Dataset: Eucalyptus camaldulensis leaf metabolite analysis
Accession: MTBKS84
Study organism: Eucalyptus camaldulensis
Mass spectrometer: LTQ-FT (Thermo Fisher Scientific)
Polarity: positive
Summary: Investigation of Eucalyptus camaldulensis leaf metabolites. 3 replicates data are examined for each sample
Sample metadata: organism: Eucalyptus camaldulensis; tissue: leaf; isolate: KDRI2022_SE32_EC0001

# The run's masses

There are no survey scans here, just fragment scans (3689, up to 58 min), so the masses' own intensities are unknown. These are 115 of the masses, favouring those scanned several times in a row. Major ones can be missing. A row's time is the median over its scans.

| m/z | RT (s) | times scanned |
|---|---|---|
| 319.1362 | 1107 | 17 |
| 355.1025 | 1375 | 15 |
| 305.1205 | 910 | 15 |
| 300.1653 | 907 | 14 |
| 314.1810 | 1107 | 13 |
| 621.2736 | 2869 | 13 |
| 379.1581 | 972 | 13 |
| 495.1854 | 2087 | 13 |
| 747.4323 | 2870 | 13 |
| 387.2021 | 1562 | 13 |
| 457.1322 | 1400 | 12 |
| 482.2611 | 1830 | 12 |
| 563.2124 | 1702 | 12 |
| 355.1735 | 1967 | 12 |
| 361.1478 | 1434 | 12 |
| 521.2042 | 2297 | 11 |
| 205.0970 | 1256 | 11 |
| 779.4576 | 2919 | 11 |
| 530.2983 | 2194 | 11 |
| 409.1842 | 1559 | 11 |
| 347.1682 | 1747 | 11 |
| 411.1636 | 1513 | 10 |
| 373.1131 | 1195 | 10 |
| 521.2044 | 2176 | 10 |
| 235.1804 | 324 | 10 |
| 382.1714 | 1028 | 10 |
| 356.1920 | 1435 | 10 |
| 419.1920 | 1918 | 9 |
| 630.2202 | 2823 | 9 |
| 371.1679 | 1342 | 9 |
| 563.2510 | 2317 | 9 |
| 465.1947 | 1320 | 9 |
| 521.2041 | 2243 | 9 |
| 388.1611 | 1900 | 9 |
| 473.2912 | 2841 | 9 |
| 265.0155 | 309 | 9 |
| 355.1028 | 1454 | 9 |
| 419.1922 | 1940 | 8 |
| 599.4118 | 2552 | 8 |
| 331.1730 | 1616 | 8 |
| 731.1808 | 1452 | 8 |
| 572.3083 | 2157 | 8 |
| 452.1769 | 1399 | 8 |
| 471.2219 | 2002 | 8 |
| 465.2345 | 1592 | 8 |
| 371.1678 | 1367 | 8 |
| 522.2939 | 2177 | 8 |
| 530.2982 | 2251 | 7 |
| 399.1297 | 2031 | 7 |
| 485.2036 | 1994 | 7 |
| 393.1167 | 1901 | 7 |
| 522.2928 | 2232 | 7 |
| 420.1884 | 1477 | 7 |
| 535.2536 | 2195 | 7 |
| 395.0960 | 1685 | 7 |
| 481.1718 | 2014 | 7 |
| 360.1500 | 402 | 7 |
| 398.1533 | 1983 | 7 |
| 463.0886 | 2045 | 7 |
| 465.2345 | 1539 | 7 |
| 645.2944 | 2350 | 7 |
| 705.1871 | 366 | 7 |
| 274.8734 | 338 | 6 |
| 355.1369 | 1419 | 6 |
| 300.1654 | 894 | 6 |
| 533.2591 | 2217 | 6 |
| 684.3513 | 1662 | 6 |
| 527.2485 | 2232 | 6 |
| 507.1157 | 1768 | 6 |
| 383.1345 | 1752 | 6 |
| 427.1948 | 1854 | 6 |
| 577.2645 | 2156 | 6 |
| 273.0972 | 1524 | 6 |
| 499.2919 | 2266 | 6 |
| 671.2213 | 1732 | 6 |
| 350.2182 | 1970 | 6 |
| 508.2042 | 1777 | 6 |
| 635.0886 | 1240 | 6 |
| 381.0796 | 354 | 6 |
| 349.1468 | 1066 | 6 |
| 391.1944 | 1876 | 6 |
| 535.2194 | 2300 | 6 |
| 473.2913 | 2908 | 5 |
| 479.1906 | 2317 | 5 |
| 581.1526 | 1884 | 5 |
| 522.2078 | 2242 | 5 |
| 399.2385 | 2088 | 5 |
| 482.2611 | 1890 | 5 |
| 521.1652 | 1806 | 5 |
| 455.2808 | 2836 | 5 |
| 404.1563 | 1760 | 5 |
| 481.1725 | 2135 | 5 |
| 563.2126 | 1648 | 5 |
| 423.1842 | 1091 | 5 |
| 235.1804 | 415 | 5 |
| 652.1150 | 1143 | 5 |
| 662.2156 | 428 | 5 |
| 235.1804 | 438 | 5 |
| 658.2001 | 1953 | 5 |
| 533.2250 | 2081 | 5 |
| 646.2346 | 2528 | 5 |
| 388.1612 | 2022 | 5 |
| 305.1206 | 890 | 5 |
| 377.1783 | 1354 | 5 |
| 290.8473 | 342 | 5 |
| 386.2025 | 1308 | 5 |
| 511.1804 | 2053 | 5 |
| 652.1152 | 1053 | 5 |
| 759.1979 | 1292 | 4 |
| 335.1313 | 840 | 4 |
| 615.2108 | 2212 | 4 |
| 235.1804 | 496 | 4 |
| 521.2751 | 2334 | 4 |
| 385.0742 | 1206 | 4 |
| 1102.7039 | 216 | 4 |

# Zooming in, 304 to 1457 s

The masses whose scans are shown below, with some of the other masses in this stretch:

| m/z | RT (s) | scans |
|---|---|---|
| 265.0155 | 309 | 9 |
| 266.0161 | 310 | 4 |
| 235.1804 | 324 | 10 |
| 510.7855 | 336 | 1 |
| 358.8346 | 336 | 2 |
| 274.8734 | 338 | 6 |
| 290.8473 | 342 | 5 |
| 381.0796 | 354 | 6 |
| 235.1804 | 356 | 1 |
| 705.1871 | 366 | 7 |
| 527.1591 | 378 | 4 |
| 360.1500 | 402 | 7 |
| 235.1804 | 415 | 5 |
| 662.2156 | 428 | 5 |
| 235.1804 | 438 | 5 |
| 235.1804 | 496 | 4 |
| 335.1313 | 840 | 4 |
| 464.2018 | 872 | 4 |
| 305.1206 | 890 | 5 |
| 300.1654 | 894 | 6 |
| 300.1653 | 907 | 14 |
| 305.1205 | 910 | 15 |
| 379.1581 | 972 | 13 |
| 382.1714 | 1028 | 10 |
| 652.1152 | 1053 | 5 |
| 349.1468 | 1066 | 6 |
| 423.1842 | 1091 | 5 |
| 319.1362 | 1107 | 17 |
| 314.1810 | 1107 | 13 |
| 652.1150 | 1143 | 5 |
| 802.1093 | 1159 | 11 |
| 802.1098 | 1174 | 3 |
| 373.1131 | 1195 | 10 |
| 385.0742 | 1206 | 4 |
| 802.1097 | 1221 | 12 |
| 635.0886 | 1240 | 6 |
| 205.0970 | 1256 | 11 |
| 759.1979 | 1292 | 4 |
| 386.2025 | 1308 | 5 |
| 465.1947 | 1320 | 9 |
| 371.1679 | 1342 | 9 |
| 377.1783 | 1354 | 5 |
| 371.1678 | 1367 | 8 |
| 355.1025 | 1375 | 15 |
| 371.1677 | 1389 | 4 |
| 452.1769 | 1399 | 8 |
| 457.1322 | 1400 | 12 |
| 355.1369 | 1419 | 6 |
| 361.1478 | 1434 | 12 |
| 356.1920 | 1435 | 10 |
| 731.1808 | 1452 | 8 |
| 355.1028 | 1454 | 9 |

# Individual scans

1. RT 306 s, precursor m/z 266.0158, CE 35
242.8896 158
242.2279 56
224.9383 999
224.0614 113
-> Reads as inorganic or metal-containing ion.

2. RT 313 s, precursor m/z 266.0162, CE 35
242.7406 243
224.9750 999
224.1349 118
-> Reads as inorganic or metal-containing ion. This scan alone may not settle the call.

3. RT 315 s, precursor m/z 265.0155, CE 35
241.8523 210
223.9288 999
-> Reads as inorganic or metal-containing ion. This scan alone may not settle the call.

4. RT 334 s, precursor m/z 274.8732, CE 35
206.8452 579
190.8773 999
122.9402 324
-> Reads as inorganic or metal-containing ion. This scan alone may not settle the call.

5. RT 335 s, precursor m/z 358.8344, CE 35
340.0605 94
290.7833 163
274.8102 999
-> Reads as inorganic or metal-containing ion.

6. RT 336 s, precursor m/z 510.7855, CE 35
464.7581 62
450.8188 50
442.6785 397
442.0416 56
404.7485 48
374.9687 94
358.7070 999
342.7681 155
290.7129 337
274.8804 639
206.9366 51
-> Reads as inorganic or metal-containing ion.

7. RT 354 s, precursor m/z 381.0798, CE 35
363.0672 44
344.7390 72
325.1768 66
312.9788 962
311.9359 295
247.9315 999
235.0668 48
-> Reads as inorganic or metal-containing ion.

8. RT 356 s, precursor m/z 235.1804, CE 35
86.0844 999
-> Tentative composition C14H23N2O+.

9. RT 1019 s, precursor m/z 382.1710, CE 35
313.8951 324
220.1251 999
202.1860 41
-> Tentative composition C16H24N5O6+. This scan alone may not settle the call.

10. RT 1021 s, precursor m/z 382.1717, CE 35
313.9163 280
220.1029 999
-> [M+H]+ of C16H23N5O6; a weak lead is Zeatin-o-glucoside, CC(=CCNc1ncnc2nc[nH]c12)COC1OC(CO)C(O)C(O)C1O or something close to it. This scan alone may not settle the call.
Fragment ions: m/z 220.1029 C6H14N5O4+

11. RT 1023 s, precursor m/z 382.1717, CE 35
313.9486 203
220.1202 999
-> [M+H]+ of C16H23N5O6; a weak lead is Zeatin-o-glucoside, CC(=CCNc1ncnc2nc[nH]c12)COC1OC(CO)C(O)C(O)C1O or something close to it. This scan alone may not settle the call.
Fragment ions: m/z 220.1202 C10H14N5O+

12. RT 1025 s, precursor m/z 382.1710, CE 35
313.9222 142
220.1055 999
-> [M+H]+ of C16H23N5O6; a weak lead is Zeatin-o-glucoside, CC(=CCNc1ncnc2nc[nH]c12)COC1OC(CO)C(O)C(O)C1O or something close to it. This scan alone may not settle the call.

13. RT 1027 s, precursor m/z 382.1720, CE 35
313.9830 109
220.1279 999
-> [M+H]+ of C16H23N5O6; a weak lead is Zeatin-o-glucoside, CC(=CCNc1ncnc2nc[nH]c12)COC1OC(CO)C(O)C(O)C1O or something close to it. This scan alone may not settle the call.
Fragment ions: m/z 220.1279 C8H18N3O4+

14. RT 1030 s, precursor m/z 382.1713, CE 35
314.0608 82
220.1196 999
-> [M+H]+ of C16H23N5O6; a weak lead is Zeatin-o-glucoside, CC(=CCNc1ncnc2nc[nH]c12)COC1OC(CO)C(O)C(O)C1O or something close to it. This scan alone may not settle the call.
Fragment ions: m/z 220.1196 C10H14N5O+

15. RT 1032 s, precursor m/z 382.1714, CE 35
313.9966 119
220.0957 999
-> [M+H]+ of C16H23N5O6; a weak lead is Zeatin-o-glucoside, CC(=CCNc1ncnc2nc[nH]c12)COC1OC(CO)C(O)C(O)C1O or something close to it. This scan alone may not settle the call.
Fragment ions: m/z 220.0957 C12H14NO3+

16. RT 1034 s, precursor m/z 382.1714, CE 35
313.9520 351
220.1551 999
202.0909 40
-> [M+H]+ of C16H23N5O6; a weak lead is Zeatin-o-glucoside, CC(=CCNc1ncnc2nc[nH]c12)COC1OC(CO)C(O)C(O)C1O or something close to it. This scan alone may not settle the call.

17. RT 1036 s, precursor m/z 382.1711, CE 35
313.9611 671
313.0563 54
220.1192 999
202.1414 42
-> [M+H]+ of C16H23N5O6; a weak lead is Zeatin-o-glucoside, CC(=CCNc1ncnc2nc[nH]c12)COC1OC(CO)C(O)C(O)C1O or something close to it. This scan alone may not settle the call.
Fragment ions: m/z 220.1192 C10H14N5O+

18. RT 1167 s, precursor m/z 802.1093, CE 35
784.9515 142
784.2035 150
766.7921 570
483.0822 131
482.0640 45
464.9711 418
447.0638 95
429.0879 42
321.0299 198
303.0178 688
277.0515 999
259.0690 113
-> Tentative composition C34H28NO22+.
Candidates for C34H24O22 [M+NH4]+, with the chance of each: Pedunculagin, O=C1OCC2OC(O)C3OC(=O)c4cc(O)c(O)c(O)c4-c4c(cc(O)c(O)c4O)C(=O)OC3C2OC(=O)c2cc(O)c(O)c(O)c2-c2c1cc(O)c(O)c2O: 0.38; none of these: 0.62
Fragment ions: m/z 277.0515 C17H9O4+

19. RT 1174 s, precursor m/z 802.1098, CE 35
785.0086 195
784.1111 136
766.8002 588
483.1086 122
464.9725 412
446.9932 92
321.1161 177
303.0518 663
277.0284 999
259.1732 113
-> Tentative composition C34H28NO22+.
Candidates for C34H24O22 [M+NH4]+, with the chance of each: Pedunculagin, O=C1OCC2OC(O)C3OC(=O)c4cc(O)c(O)c(O)c4-c4c(cc(O)c(O)c4O)C(=O)OC3C2OC(=O)c2cc(O)c(O)c(O)c2-c2c1cc(O)c(O)c2O: 0.28; none of these: 0.72
Fragment ions: m/z 303.0518 C15H11O7+

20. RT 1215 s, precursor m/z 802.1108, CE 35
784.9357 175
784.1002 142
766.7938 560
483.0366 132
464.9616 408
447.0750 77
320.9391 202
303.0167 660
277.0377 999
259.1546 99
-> Tentative composition C34H28NO22+.
Fragment ions: m/z 784.1002 C34H26NO21+

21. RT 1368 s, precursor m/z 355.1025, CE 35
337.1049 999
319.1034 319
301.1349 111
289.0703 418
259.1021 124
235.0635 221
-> Tentative composition C16H19O9+. Some main peaks are unassigned, so the spectrum may be mixed.

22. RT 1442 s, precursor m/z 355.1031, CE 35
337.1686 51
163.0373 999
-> Tentatively Chlorogenic Acid, O=C(C=Cc1ccc(O)c(O)c1)OC1CC(O)(C(=O)O)CC(O)C1O (C16H18O9, [M+H]+). Some main peaks are unassigned, so the spectrum may be mixed.

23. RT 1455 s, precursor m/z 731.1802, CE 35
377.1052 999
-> Tentative composition C32H36NaO18+.

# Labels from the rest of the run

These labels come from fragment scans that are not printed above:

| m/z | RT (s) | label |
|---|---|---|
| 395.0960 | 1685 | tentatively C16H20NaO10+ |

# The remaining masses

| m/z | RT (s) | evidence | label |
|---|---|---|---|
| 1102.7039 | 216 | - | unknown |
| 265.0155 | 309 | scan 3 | probably an inorganic or metal-containing ion |
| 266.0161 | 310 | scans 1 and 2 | probably an inorganic or metal-containing ion |
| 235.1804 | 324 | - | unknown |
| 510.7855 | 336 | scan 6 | probably an inorganic or metal-containing ion |
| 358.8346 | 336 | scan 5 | probably an inorganic or metal-containing ion |
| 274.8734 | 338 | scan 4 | probably an inorganic or metal-containing ion |
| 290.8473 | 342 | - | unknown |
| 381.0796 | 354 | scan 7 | probably an inorganic or metal-containing ion |
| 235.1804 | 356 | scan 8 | tentatively C14H23N2O+ |
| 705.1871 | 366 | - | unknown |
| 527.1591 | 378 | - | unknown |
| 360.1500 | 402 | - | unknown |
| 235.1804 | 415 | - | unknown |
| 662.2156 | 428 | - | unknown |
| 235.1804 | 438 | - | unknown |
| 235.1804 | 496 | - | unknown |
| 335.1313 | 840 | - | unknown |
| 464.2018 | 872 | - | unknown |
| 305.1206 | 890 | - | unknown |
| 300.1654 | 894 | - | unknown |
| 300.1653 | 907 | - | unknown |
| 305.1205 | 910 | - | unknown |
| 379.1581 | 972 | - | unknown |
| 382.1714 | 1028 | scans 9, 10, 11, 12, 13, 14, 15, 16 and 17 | tentatively Zeatin-o-glucoside or an isomer, C16H23N5O6 [M+H]+ |
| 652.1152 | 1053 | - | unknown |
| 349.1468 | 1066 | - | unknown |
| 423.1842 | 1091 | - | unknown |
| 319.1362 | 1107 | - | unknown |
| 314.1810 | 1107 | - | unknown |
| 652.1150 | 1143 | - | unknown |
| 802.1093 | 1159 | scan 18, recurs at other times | tentatively C34H28NO22+ (perhaps background, or a peak's tail) |
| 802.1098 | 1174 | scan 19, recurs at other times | tentatively C34H28NO22+ (perhaps background, or a peak's tail) |
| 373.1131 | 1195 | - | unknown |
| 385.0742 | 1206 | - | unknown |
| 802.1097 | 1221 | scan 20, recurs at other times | tentatively C34H28NO22+ (perhaps background, or a peak's tail) |
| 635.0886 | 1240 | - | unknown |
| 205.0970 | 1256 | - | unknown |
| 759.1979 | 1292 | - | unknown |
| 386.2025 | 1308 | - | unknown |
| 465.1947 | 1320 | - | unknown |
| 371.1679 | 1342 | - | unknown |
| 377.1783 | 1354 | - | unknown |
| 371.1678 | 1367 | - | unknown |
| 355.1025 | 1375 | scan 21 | tentatively C16H19O9+ (the spectrum may be mixed) |
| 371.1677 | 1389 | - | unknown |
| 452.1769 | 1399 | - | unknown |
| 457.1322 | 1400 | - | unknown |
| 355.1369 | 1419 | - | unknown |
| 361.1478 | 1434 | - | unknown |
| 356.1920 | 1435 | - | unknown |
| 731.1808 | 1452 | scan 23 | tentatively C32H36NaO18+ |
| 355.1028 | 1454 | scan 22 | tentatively Chlorogenic Acid, C16H18O9 [M+H]+ (the spectrum may be mixed) |
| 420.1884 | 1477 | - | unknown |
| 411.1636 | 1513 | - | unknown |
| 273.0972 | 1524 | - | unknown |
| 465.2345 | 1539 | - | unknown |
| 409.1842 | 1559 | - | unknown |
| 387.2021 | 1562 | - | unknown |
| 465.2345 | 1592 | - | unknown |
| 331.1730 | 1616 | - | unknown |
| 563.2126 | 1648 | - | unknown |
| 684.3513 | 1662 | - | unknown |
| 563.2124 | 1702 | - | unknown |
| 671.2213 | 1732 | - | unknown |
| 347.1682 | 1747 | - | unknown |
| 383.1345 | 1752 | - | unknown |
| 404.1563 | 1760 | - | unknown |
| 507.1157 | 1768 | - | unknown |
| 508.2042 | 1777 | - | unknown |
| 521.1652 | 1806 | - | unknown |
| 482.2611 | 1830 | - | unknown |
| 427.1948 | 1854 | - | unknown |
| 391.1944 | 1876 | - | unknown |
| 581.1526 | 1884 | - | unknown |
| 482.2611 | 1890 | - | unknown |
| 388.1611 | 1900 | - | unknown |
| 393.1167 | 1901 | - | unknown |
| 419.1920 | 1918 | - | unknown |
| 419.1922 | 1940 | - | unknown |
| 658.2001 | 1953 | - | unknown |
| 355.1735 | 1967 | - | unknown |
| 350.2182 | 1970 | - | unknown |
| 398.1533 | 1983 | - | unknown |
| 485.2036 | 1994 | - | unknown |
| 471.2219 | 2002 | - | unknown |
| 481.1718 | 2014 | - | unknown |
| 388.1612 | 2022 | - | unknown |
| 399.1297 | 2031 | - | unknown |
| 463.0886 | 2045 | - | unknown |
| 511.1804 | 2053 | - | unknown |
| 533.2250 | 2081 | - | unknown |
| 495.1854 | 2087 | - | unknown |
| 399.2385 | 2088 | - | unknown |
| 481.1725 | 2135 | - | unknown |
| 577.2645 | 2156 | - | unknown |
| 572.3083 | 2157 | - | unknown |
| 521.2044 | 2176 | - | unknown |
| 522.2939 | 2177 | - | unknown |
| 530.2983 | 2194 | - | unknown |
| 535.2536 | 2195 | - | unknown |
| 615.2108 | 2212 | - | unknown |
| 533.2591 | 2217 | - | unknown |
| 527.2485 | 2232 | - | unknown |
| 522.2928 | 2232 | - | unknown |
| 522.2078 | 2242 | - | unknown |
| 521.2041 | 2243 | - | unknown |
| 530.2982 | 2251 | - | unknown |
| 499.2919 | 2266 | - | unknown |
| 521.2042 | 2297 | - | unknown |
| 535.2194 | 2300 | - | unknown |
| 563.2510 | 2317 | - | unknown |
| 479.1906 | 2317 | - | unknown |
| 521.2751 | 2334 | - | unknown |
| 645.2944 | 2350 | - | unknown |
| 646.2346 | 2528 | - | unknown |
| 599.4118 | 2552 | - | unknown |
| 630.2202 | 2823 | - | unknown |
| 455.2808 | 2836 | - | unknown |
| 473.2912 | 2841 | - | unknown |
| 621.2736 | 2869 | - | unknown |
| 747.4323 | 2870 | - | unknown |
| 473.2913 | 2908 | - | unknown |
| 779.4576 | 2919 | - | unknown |